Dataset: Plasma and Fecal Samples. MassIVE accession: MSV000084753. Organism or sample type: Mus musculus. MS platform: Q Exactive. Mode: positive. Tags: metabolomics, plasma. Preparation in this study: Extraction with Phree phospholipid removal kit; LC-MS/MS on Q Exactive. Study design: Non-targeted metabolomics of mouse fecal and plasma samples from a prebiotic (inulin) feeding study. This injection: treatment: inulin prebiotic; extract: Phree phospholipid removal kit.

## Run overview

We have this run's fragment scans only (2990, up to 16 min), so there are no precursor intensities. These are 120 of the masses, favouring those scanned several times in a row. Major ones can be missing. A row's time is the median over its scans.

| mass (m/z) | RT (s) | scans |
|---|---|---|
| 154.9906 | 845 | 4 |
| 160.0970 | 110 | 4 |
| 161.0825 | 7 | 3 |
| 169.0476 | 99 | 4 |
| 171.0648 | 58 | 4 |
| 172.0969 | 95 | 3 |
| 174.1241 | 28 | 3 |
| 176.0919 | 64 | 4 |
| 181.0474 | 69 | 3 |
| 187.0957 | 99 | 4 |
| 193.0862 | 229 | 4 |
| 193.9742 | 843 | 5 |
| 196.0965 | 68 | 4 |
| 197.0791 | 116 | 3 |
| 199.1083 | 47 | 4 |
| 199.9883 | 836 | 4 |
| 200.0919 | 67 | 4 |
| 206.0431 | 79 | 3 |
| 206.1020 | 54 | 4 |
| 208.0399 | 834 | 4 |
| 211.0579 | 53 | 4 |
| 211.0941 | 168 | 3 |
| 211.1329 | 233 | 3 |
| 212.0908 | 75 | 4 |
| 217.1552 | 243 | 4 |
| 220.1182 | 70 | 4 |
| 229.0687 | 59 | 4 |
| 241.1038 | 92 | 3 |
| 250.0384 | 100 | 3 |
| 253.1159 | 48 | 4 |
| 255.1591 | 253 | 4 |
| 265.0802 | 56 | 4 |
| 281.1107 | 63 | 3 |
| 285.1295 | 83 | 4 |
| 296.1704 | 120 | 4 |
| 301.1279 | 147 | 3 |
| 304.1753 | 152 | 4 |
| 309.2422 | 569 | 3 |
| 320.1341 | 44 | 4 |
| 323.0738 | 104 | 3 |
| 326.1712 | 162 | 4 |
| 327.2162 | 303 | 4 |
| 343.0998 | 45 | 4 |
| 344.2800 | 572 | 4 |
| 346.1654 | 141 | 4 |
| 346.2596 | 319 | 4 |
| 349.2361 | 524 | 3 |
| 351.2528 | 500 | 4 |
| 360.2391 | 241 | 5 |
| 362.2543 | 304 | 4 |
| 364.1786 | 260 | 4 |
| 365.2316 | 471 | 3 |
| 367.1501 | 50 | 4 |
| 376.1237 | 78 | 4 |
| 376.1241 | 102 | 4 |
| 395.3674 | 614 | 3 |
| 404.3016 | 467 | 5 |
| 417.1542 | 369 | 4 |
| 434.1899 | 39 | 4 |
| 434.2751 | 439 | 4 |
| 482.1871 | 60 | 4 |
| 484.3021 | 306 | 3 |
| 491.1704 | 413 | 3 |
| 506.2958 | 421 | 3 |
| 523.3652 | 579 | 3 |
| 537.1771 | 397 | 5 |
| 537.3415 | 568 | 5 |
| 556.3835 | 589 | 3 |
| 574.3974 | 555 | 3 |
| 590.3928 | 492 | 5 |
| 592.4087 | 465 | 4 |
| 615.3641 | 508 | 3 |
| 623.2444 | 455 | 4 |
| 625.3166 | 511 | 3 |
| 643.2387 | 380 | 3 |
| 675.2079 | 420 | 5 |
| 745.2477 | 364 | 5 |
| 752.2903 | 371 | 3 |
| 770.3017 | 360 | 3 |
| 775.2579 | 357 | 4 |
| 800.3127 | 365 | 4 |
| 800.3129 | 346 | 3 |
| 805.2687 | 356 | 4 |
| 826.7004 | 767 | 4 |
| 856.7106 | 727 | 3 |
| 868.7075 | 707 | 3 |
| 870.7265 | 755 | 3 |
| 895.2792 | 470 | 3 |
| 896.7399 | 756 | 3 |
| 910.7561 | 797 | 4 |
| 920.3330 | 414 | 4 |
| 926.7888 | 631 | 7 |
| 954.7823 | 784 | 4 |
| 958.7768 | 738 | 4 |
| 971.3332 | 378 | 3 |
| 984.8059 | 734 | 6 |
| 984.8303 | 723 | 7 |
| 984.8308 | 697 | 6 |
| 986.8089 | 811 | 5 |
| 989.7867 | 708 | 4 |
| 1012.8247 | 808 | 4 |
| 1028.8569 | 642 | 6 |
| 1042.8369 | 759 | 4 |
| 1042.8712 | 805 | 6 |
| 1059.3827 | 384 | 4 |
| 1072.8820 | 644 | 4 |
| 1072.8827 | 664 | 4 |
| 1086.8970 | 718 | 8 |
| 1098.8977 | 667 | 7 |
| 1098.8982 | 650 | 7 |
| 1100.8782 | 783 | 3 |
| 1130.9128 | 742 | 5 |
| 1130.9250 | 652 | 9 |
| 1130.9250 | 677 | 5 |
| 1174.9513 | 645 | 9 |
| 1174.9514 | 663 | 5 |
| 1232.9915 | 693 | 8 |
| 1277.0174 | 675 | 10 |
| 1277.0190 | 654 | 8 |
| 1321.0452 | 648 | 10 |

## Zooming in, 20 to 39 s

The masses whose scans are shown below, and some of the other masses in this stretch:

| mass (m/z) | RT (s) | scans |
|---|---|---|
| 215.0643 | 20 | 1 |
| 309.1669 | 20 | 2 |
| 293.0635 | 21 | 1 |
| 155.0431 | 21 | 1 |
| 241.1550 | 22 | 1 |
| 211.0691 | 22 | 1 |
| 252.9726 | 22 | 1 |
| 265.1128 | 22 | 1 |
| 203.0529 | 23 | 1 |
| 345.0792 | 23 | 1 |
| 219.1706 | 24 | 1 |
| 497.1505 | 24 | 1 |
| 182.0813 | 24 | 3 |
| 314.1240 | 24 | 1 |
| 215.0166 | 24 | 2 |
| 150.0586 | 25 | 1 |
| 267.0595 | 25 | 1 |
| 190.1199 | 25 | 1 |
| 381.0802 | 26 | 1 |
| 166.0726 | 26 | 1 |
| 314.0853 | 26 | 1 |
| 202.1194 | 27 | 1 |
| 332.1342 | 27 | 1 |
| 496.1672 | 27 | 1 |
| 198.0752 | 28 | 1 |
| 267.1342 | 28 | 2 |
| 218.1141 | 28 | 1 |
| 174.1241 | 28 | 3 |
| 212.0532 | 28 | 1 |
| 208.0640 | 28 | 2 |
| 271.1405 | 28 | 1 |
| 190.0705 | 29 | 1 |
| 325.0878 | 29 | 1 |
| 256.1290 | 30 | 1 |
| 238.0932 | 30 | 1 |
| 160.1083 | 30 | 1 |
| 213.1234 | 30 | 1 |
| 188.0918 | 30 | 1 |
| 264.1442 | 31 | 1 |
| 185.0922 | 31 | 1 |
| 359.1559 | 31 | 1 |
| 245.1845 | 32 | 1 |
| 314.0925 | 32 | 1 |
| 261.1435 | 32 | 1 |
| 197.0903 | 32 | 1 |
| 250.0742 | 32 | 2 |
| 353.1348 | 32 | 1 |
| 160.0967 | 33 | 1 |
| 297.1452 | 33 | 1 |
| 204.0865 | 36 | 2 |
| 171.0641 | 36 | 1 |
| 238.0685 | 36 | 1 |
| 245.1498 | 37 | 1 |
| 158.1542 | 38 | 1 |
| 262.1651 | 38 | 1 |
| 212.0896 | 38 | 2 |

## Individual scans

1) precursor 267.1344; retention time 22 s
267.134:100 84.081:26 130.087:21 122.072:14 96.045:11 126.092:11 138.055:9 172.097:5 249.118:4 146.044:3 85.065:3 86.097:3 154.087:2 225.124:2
Composition C13H19N2O4+; not identified further. Estimated probability 0.96. Likely class: Carboxylic acids and derivatives.
Possible structures for C13H18N2O4 [M+H]+ (probability):
- 12% CC(=O)NC(CCCCn1ccc(=O)cc1)C(=O)O (in silico)
- 3% CC(=O)NC(CCCC[n+]1cccc(O)c1)C(=O)[O-] (in silico)
- 85% none of these
Peak assignments:
- 267.134 C13H19N2O4+ (precursor)
- 225.124 C11H17N2O3+ (loss of C2H2O)
- 172.097 C8H14NO3+ (loss of C5H5NO)
- 154.087 C8H12NO2+
- 138.055 C7H8NO2+
- 130.087 C6H12NO2+
- 126.092 C7H12NO+
- 96.045 C5H6NO+
- 86.097 C5H12N+
- 85.065 C5H9O+
- 84.081 C5H10N+

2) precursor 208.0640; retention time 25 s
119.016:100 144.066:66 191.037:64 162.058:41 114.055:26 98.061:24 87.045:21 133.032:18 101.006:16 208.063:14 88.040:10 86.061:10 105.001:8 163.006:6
Composition C7H14NO4S+; not identified further. Estimated probability 1.00. Likely class: Carboxylic acids and derivatives.
Peak assignments:
- 208.063 C7H14NO4S+ (precursor)
- 191.037 C7H11O4S+ (loss of NH3)
- 163.006 C5H7O4S+ (loss of C2H7N)
- 162.058 C6H12NO2S+ (loss of CH2O2)
- 144.066 C6H10NO3+ (loss of CH4OS)
- 133.032 C5H9O2S+ (loss of C2H5NO2)
- 119.016 C4H7O2S+ (loss of C3H7NO2)
- 114.055 C5H8NO2+ (loss of C2H6O2S)
- 105.001 C3H5O2S+
- 101.006 C4H5OS+
- 98.061 C5H8NO+
- 88.040 C3H6NO2+
- 87.045 C4H7O2+
- 86.061 C4H8NO+

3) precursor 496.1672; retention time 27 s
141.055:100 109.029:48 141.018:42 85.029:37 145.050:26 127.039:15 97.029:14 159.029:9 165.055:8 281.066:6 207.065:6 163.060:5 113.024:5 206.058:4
C19H30NO14+; most likely C19H26O14 as [M+NH4]+. No structure assigned. Estimated probability 0.93. Likely class: Organooxygen compounds.
Peak assignments:
- 207.065 C11H11O4+
- 165.055 C9H9O3+
- 163.060 C6H11O5+
- 159.029 C6H7O5+
- 145.050 C6H9O4+
- 141.055 C7H9O3+
- 141.018 C6H5O4+
- 127.039 C6H7O3+
- 113.024 C5H5O3+
- 109.029 C6H5O2+
- 97.029 C5H5O2+
- 85.029 C4H5O2+

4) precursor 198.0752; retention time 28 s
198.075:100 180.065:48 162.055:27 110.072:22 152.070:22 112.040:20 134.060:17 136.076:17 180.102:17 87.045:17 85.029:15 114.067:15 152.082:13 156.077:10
Neutral losses: H2O to 180.065, 2 H2O to 162.055, CH2O2 to 152.070, CH2O2 + H2O to 134.060. Fragments with one fitting formula: 156.077 C6H10N3O2+, 152.082 C7H10N3O+, 136.076 C8H10NO+, 112.040 C5H6NO2+, 87.045 C4H7O2+, 85.029 C4H5O2+. Possible markers: 136.076 (tyrosine immonium). No formula scored well. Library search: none.

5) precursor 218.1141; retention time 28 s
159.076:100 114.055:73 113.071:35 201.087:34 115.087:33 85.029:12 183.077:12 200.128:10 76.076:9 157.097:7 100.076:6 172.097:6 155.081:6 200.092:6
C8H15N3O4, [M+H]+: Acetylcitrulline or an isomer (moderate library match). CC(=O)NC(CCCNC(N)=O)C(=O)O. (Carboxylic acids and derivatives).
Peak assignments:
- 201.087 C8H13N2O4+ (loss of NH3)
- 183.077 C8H11N2O3+ (loss of H2O + NH3)
- 159.076 C6H11N2O3+ (loss of C2H5NO)
- 157.097 C7H13N2O2+ (loss of CH3NO2)
- 155.081 C7H11N2O2+ (loss of CH5NO2)
- 115.087 C5H11N2O+
- 114.055 C5H8NO2+
- 113.071 C5H9N2O+

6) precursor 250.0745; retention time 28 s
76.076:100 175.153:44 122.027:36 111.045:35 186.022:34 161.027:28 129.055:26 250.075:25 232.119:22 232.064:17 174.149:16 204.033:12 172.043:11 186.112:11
C9H16NO5S+; most likely C9H15NO5S as [M+H]+. No structure assigned. Estimated probability 0.93. Likely class: Carboxylic acids and derivatives.
Possible structures for C9H15NO5S [M+H]+ (probability):
- 9% O=C(O)CCCCC(=O)NC(CS)C(=O)O (in silico)
- 8% CC(=O)CC(CC(=O)O)SCC(N)C(=O)O (in silico)
- 83% none of these
Peak assignments:
- 250.075 C9H16NO5S+ (precursor)
- 232.064 C9H14NO4S+ (loss of H2O)
- 204.033 C7H10NO4S+ (loss of C2H6O)
- 186.112 C9H16NO3+ (loss of O2S)
- 186.022 C7H8NO3S+
- 172.043 C7H10NO2S+ (loss of C2H6O3)
- 161.027 C6H9O3S+ (loss of C3H7NO2)
- 129.055 C6H9O3+
- 122.027 C3H8NO2S+
- 111.045 C6H7O2+
- 76.076 C3H10NO+

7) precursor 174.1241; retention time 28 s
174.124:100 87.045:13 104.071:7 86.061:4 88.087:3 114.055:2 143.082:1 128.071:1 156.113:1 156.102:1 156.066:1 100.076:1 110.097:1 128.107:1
C7H16N3O2+; most likely C7H15N3O2 as [M+H]+. No structure assigned. Estimated probability 0.96. Likely class: Carboxylic acids and derivatives.
Possible structures for C7H15N3O2 [M+H]+ (probability):
- 23% CN=C(NC)NCCCC(=O)O (in silico)
- 77% none of these
Peak assignments:
- 174.124 C7H16N3O2+ (precursor)
- 156.113 C7H14N3O+ (loss of H2O)
- 143.082 C6H11N2O2+ (loss of CH5N)
- 128.071 C6H10NO2+ (loss of CH6N2)
- 114.055 C5H8NO2+ (loss of C2H8N2)
- 104.071 C4H10NO2+ (loss of C3H6N2)
- 100.076 C5H10NO+ (loss of C2H6N2O)
- 88.087 C3H10N3+ (loss of C4H6O2)
- 87.045 C4H7O2+ (loss of C3H9N3)
- 86.061 C4H8NO+ (loss of C3H8N2O)

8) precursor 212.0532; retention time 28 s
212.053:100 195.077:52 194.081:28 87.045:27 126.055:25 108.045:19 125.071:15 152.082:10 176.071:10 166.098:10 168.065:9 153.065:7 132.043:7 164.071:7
Composition C7H11NNaO5+; not identified further. This ion alone may not settle the call.

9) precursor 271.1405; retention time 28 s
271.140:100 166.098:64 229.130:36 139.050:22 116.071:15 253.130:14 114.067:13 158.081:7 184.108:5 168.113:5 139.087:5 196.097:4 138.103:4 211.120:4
C11H19N4O4+; most likely C11H18N4O4 as [M+H]+. No structure assigned. Estimated probability 0.97. Likely class: Carboxylic acids and derivatives.
Possible structures for C11H18N4O4 [M+H]+ (probability):
- 17% CC(=O)NC(CCCN=C1NC(=O)C(C)N1)C(=O)O (in silico)
- 83% none of these
Peak assignments:
- 271.140 C11H19N4O4+ (precursor)
- 253.130 C11H17N4O3+ (loss of H2O)
- 229.130 C9H17N4O3+ (loss of C2H2O)
- 211.120 C9H15N4O2+ (loss of C2H4O2)
- 196.097 C10H14NO3+ (loss of CH5N3O)
- 184.108 C8H14N3O2+ (loss of C3H5NO2)
- 168.113 C8H14N3O+
- 166.098 C8H12N3O+
- 158.081 C7H12NO3+
- 139.087 C7H11N2O+
- 139.050 C6H7N2O2+
- 138.103 C7H12N3+
- 116.071 C5H10NO2+
- 114.067 C4H8N3O+

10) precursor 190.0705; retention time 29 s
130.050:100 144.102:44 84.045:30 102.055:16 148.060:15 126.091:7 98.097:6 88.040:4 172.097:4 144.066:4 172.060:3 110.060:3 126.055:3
Putatively N-acetyl-dl-glutamic acid (C7H11NO5, [M+H]+): CC(=O)NC(CCC(=O)O)C(=O)O. Compound class: Organic acids and derivatives / Carboxylic acids and derivatives.
Peak assignments:
- 172.060 C7H10NO4+ (loss of H2O)
- 148.060 C5H10NO4+ (loss of C2H2O)
- 144.066 C6H10NO3+ (loss of CH2O2)
- 130.050 C5H8NO3+ (piece *CC(NC(C)=O)C(=O)O)
- 126.055 C6H8NO2+ (loss of CH2O2 + H2O)
- 102.055 C4H8NO2+ (loss of C3H4O3)
- 84.045 C4H6NO+

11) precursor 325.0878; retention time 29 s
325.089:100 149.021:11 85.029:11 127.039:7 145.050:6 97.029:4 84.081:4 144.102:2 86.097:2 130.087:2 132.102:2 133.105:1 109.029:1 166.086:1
Fragments with one fitting formula: 145.050 C6H9O4+, 127.039 C6H7O3+, 109.029 C6H5O2+, 97.029 C5H5O2+, 86.097 C5H12N+, 85.029 C4H5O2+, 84.081 C5H10N+. Possible markers: 86.097 (leucine or isoleucine immonium), 84.081 (lysine or pipecolate immonium). No formula scored well. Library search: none.

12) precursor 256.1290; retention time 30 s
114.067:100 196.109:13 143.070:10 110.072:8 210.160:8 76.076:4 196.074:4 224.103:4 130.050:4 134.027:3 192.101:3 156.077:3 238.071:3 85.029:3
Best ion formula, uncertain: C11H18N3O4+. Estimated probability 0.57.
Peak assignments:
- 196.109 C9H14N3O2+ (loss of C2H4O2)
- 143.070 C7H11O3+
- 114.067 C4H8N3O+
- 110.072 C5H8N3+

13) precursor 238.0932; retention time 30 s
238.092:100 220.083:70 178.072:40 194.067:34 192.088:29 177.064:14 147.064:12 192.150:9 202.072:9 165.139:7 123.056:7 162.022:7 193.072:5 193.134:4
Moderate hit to Biopterin, CC(O)C(O)c1cnc2[nH]c(N)nc(=O)c2n1; C9H11N5O3 as [M+H]+. The formula is firmer than the structure. Compound class: Organoheterocyclic compounds / Pteridines and derivatives.
Peak assignments:
- 238.092 C9H12N5O3+ (precursor)
- 220.083 C9H10N5O2+ (loss of H2O)
- 202.072 C9H8N5O+ (loss of 2 H2O)
- 194.067 C7H8N5O2+ (loss of C2H4O)
- 193.072 C8H9N4O2+ (loss of CH3NO)
- 192.088 C8H10N5O+ (loss of CH2O2)
- 178.072 C7H8N5O+ (loss of C2H4O2)
- 177.064 C7H7N5O+•

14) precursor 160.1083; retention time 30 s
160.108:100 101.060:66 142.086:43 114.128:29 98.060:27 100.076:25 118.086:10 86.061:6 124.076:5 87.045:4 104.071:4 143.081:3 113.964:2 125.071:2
C6H14N3O2+; most likely C6H13N3O2 as [M+H]+. No structure assigned. Estimated probability 0.93.
Possible structures for C6H13N3O2 [M+H]+ (probability):
- 14% delta-guanidinovaleric acid, N=C(N)NCCCCC(=O)O
- 86% none of these
Peak assignments:
- 160.108 C6H14N3O2+ (precursor)
- 143.081 C6H11N2O2+ (loss of NH3)
- 118.086 C5H12NO2+ (loss of CH2N2)
- 104.071 C4H10NO2+ (loss of C2H4N2)
- 101.060 C5H9O2+ (loss of CH5N3)
- 100.076 C5H10NO+ (loss of CH4N2O)
- 98.060 C5H8NO+ (loss of CH6N2O)
- 87.045 C4H7O2+ (loss of C2H7N3)
- 86.061 C4H8NO+ (loss of C2H6N2O)

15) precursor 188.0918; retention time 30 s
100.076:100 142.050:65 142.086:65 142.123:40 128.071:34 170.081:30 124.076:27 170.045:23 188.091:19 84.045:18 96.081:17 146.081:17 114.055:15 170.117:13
C8H14NO4+; most likely C8H13NO4 as [M+H]+. No structure assigned. Estimated probability 0.79.
Peak assignments:
- 188.091 C8H14NO4+ (precursor)
- 170.081 C8H12NO3+ (loss of H2O)
- 146.081 C6H12NO3+ (loss of C2H2O)
- 142.086 C7H12NO2+ (loss of CH2O2)
- 142.050 C6H8NO3+ (loss of C2H6O)
- 128.071 C6H10NO2+ (loss of C2H4O2)
- 124.076 C7H10NO+ (loss of CH2O2 + H2O)
- 114.055 C5H8NO2+ (loss of C3H6O2)
- 100.076 C5H10NO+ (loss of C3H4O3)
- 96.081 C6H10N+ (loss of C2H4O4)
- 84.045 C4H6NO+

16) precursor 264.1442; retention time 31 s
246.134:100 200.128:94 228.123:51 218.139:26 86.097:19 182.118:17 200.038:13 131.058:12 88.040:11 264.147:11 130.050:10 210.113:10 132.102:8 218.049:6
Level 3: related to the [M+H]+ ion of a known compound, CC(C)CC(NC(C=O)C(O)C(O)C(O)CO)C(=O)O, with -CH2O (-30.0106 Da). That gives C11H21NO6 ([M+H]+). The formula is firmer than the structure.
Peak assignments:
- 264.147 C11H22NO6+ (precursor)
- 246.134 C11H20NO5+ (loss of H2O)
- 228.123 C11H18NO4+ (loss of 2 H2O)
- 218.139 C10H20NO4+ (loss of CH2O2)
- 210.113 C11H16NO3+ (loss of 3 H2O)
- 200.128 C10H18NO3+ (loss of CH2O2 + H2O)
- 182.118 C10H16NO2+
- 132.102 C6H14NO2+
- 130.050 C5H8NO3+
- 88.040 C3H6NO2+
- 86.097 C5H12N+

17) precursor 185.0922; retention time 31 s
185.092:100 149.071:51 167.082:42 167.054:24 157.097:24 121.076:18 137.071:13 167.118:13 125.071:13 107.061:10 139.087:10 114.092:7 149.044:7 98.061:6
C8H13N2O3+; most likely C8H12N2O3 as [M+H]+. No structure assigned. Estimated probability 0.88.
Possible structures for C8H12N2O3 [M+H]+ (probability):
- 21% 3-[3-(hydroxymethyl)pyrazin-2-yl]propane-1,2-diol, OCc1nccnc1CC(O)CO
- 12% 4-pyrazin-2-ylbutane-1,2,3-triol, OCC(O)C(O)Cc1cnccn1
- 3% [5,6-bis(hydroxymethyl)-3-methylpyrazin-2-yl]methanol, Cc1nc(CO)c(CO)nc1CO
- 64% none of these
Peak assignments:
- 185.092 C8H13N2O3+ (precursor)
- 167.082 C8H11N2O2+ (loss of H2O)
- 157.097 C7H13N2O2+ (loss of CO)
- 149.071 C8H9N2O+ (loss of 2 H2O)
- 139.087 C7H11N2O+ (loss of CH2O2)
- 137.071 C7H9N2O+ (loss of CH4O2)
- 125.071 C6H9N2O+ (loss of C2H4O2)
- 121.076 C7H9N2+ (loss of CH2O2 + H2O)
- 114.092 C6H12NO+ (loss of C2HNO2)
- 107.061 C6H7N2+ (loss of C2H6O3)
- 98.061 C5H8NO+ (loss of C3H5NO2)

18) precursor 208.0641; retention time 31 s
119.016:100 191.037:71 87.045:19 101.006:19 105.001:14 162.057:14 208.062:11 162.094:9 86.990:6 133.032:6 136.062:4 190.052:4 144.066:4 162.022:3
Composition C7H14NO4S+; not identified further. Estimated probability 1.00. Likely class: Carboxylic acids and derivatives.
Peak assignments:
- 208.062 C7H14NO4S+ (precursor)
- 191.037 C7H11O4S+ (loss of NH3)
- 144.066 C6H10NO3+ (loss of CH4OS)
- 133.032 C5H9O2S+ (loss of C2H5NO2)
- 119.016 C4H7O2S+ (loss of C3H7NO2)
- 105.001 C3H5O2S+
- 101.006 C4H5OS+
- 87.045 C4H7O2+
- 86.990 C3H3OS+

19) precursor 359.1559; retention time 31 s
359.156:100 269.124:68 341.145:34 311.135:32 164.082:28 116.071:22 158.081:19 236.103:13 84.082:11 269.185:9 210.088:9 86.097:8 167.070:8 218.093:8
Best ion formula, uncertain: C14H23N4O7+. Estimated probability 0.52.
Possible structures for C14H22N4O7 [M+H]+ (probability):
- 11% CC(=O)NC(CCCN=C1N=C(CC(O)C(O)CO)C(=O)N1)C(=O)O (in silico)
- 89% none of these
Peak assignments:
- 359.156 C14H23N4O7+ (precursor)
- 341.145 C14H21N4O6+ (loss of H2O)
- 311.135 C13H19N4O5+ (loss of CH4O2)
- 269.124 C11H17N4O4+ (loss of C3H6O3)
- 236.103 C11H14N3O3+
- 218.093 C11H12N3O2+
- 210.088 C9H12N3O3+
- 167.070 C9H11O3+
- 164.082 C8H10N3O+
- 158.081 C7H12NO3+
- 116.071 C5H10NO2+
- 86.097 C5H12N+
- 84.082 C5H10N+

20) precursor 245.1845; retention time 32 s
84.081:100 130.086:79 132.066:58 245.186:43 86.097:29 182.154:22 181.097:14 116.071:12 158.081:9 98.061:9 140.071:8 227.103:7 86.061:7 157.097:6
Fragments with one fitting formula: 158.081 C7H12NO3+, 157.097 C7H13N2O2+, 132.066 C5H10NO3+, 130.086 C6H12NO2+, 116.071 C5H10NO2+, 98.061 C5H8NO+, 86.097 C5H12N+, 86.061 C4H8NO+. Possible markers: 86.097 (leucine or isoleucine immonium). No formula scored well. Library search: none.

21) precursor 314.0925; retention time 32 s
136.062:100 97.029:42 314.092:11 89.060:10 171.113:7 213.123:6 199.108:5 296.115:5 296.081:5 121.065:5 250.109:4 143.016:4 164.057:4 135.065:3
[M+H]+ of C11H15N5O4S; best candidate, uncertain: 5'-Deoxy-5'-(methylsulfinyl)adenosine, C[S+]([O-])CC1OC(n2cnc3c(N)ncnc32)C(O)C1O. Estimated probability 0.69. Likely class: 5'-deoxyribonucleosides.
Possible structures for C11H15N5O4S [M+H]+ (probability):
- 69% 5'-Deoxy-5'-(methylsulfinyl)adenosine, C[S+]([O-])CC1OC(n2cnc3c(N)ncnc32)C(O)C1O
- 31% none of these
Peak assignments:
- 314.092 C11H16N5O4S+ (precursor)
- 296.081 C11H14N5O3S+ (loss of H2O)
- 199.108 C9H15N2O3+
- 171.113 C8H15N2O2+
- 136.062 C5H6N5+
- 121.065 C8H9O+
- 97.029 C5H5O2+
- 89.060 C4H9O2+

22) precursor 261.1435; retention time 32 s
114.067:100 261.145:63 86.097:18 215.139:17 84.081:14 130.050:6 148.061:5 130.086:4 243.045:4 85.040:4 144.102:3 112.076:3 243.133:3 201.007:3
C11H21N2O5+; most likely C11H20N2O5 as [M+H]+. No structure assigned.

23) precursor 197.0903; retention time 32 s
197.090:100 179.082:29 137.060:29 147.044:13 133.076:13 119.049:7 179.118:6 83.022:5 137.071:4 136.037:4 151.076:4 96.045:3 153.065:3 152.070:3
Best ion formula, uncertain: C7H14N2NaO3+. The call may need more than this one scan.

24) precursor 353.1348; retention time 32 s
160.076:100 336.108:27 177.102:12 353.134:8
[M+H]+ of C16H20N2O7; a weak lead is Serotonin glucuronide, NCCc1c[nH]c2ccc(OC3OC(C(=O)O)C(O)C(O)C3O)cc12 or something close to it. Estimated probability 0.65.
Possible structures for C16H20N2O7 [M+H]+ (probability):
- 22% Serotonin glucuronide, NCCc1c[nH]c2ccc(OC3OC(C(=O)O)C(O)C(O)C3O)cc12
- 78% none of these
Peak assignments:
- 353.134 C16H21N2O7+ (precursor)
- 336.108 C16H18NO7+ (loss of NH3)
- 177.102 C10H13N2O+
- 160.076 C10H10NO+

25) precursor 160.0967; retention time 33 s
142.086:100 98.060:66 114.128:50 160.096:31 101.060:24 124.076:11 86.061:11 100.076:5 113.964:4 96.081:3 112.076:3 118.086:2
C7H14NO3+; most likely C7H13NO3 as [M+H]+. No structure assigned. Estimated probability 0.98. Likely class: Pyrrolidines.
Possible structures for C7H13NO3 [M+H]+ (probability):
- 19% 1-(2,3-dihydroxypropyl)pyrrolidin-2-one, O=C1CCCN1CC(O)CO (in silico)
- 81% none of these
Peak assignments:
- 160.096 C7H14NO3+ (precursor)
- 142.086 C7H12NO2+ (loss of H2O)
- 124.076 C7H10NO+ (loss of 2 H2O)
- 101.060 C5H9O2+ (loss of C2H5NO)
- 100.076 C5H10NO+ (loss of C2H4O2)
- 98.060 C5H8NO+ (loss of C2H6O2)
- 86.061 C4H8NO+ (loss of C3H6O2)

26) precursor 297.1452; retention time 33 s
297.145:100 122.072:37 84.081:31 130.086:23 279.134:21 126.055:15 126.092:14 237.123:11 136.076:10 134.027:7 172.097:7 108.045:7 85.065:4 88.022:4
Best ion formula, uncertain: C14H21N2O5+. A better scan would help confirm this. Estimated probability 0.66.
Peak assignments:
- 297.145 C14H21N2O5+ (precursor)
- 279.134 C14H19N2O4+ (loss of H2O)
- 237.123 C12H17N2O3+ (loss of C2H4O2)
- 172.097 C8H14NO3+
- 136.076 C8H10NO+
- 130.086 C6H12NO2+
- 126.092 C7H12NO+
- 126.055 C6H8NO2+
- 108.045 C6H6NO+
- 85.065 C5H9O+
- 84.081 C5H10N+

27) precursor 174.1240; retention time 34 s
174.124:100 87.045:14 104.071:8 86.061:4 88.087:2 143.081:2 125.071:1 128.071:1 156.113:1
C7H16N3O2+; most likely C7H15N3O2 as [M+H]+. No structure assigned. Estimated probability 0.97. Likely class: Carboxylic acids and derivatives.
Possible structures for C7H15N3O2 [M+H]+ (probability):
- 23% CN=C(NC)NCCCC(=O)O (in silico)
- 77% none of these
Peak assignments:
- 174.124 C7H16N3O2+ (precursor)
- 156.113 C7H14N3O+ (loss of H2O)
- 143.081 C6H11N2O2+ (loss of CH5N)
- 128.071 C6H10NO2+ (loss of CH6N2)
- 125.071 C6H9N2O+
- 104.071 C4H10NO2+ (loss of C3H6N2)
- 88.087 C3H10N3+ (loss of C4H6O2)
- 87.045 C4H7O2+ (loss of C3H9N3)
- 86.061 C4H8NO+ (loss of C3H8N2O)

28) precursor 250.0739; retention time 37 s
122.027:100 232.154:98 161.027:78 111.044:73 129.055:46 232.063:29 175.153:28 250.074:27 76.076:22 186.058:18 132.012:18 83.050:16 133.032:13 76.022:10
C9H16NO5S+; most likely C9H15NO5S as [M+H]+. No structure assigned. Estimated probability 0.90. Likely class: Carboxylic acids and derivatives.
Possible structures for C9H15NO5S [M+H]+ (probability):
- 12% CCC(=O)CC(SCC(N)C(=O)O)C(=O)O (in silico)
- 88% none of these
Peak assignments:
- 250.074 C9H16NO5S+ (precursor)
- 232.063 C9H14NO4S+ (loss of H2O)
- 186.058 C8H12NO2S+ (loss of CH2O2 + H2O)
- 161.027 C6H9O3S+ (loss of C3H7NO2)
- 133.032 C5H9O2S+
- 132.012 C4H6NO2S+
- 129.055 C6H9O3+
- 122.027 C3H8NO2S+
- 111.044 C6H7O2+
- 83.050 C5H7O+
- 76.076 C3H10NO+
- 76.022 C2H6NS+

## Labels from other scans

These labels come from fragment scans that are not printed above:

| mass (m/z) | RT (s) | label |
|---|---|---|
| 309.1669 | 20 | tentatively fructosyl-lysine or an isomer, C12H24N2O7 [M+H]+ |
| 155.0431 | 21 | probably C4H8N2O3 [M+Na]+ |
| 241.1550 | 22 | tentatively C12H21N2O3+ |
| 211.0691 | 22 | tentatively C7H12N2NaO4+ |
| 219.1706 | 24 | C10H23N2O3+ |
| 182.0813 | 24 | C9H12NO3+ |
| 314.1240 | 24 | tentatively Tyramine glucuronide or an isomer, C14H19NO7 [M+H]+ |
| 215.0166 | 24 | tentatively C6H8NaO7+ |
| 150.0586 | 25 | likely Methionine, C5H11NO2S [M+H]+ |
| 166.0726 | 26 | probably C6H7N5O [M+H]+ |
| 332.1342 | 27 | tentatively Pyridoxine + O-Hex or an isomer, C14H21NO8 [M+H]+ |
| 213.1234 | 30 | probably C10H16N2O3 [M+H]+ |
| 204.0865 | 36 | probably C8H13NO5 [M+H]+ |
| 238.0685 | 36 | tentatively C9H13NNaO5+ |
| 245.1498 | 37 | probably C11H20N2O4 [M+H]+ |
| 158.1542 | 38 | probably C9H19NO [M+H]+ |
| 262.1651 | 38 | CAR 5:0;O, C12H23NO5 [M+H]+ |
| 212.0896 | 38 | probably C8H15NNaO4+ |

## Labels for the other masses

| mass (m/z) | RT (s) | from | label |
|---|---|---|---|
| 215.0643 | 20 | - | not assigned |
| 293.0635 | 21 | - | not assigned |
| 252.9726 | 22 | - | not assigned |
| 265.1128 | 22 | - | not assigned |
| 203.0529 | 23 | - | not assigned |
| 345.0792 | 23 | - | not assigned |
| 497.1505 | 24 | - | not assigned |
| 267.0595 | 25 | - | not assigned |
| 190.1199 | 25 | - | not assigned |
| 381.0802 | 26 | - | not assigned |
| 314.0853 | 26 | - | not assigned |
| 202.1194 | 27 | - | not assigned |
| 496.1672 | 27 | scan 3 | probably C19H26O14 [M+NH4]+ |
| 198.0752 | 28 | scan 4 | not assigned |
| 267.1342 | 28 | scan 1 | C13H19N2O4+ |
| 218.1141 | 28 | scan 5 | tentatively Acetylcitrulline or an isomer, C8H15N3O4 [M+H]+ |
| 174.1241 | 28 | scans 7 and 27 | probably C7H15N3O2 [M+H]+ |
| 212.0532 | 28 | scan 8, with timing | probably [M+Na]+ of the molecule that gives 190.0705 (putatively N-acetyl-dl-glutamic acid) |
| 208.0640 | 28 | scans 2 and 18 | C7H14NO4S+ |
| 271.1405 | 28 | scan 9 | probably C11H18N4O4 [M+H]+ |
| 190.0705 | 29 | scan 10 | putatively N-acetyl-dl-glutamic acid, C7H11NO5 [M+H]+ |
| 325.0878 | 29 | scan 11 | not assigned |
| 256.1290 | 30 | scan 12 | tentatively C11H18N3O4+ |
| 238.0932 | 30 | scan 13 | tentatively Biopterin or an isomer, C9H11N5O3 [M+H]+ |
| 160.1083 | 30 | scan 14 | probably C6H13N3O2 [M+H]+ |
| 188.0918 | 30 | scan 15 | probably C8H13NO4 [M+H]+ |
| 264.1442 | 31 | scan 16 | probably C11H21NO6 [M+H]+ |
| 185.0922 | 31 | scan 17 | probably C8H12N2O3 [M+H]+ |
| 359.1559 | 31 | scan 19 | tentatively C14H23N4O7+ |
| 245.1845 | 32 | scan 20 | not assigned |
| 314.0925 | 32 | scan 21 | tentatively 5'-Deoxy-5'-(methylsulfinyl)adenosine, C11H15N5O4S [M+H]+ |
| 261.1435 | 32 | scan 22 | probably C11H20N2O5 [M+H]+ |
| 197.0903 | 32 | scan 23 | tentatively C7H14N2NaO3+ |
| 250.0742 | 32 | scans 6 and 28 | probably C9H15NO5S [M+H]+ |
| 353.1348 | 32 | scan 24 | tentatively Serotonin glucuronide or an isomer, C16H20N2O7 [M+H]+ |
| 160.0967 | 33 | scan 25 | probably C7H13NO3 [M+H]+ |
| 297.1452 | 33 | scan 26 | tentatively C14H21N2O5+ |
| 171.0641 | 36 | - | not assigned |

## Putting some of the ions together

- At 29 s, 2 masses probably come from one molecule, putatively N-acetyl-dl-glutamic acid (C7H11NO5): 190.0705 [M+H]+ and 212.0532 [M+Na]+.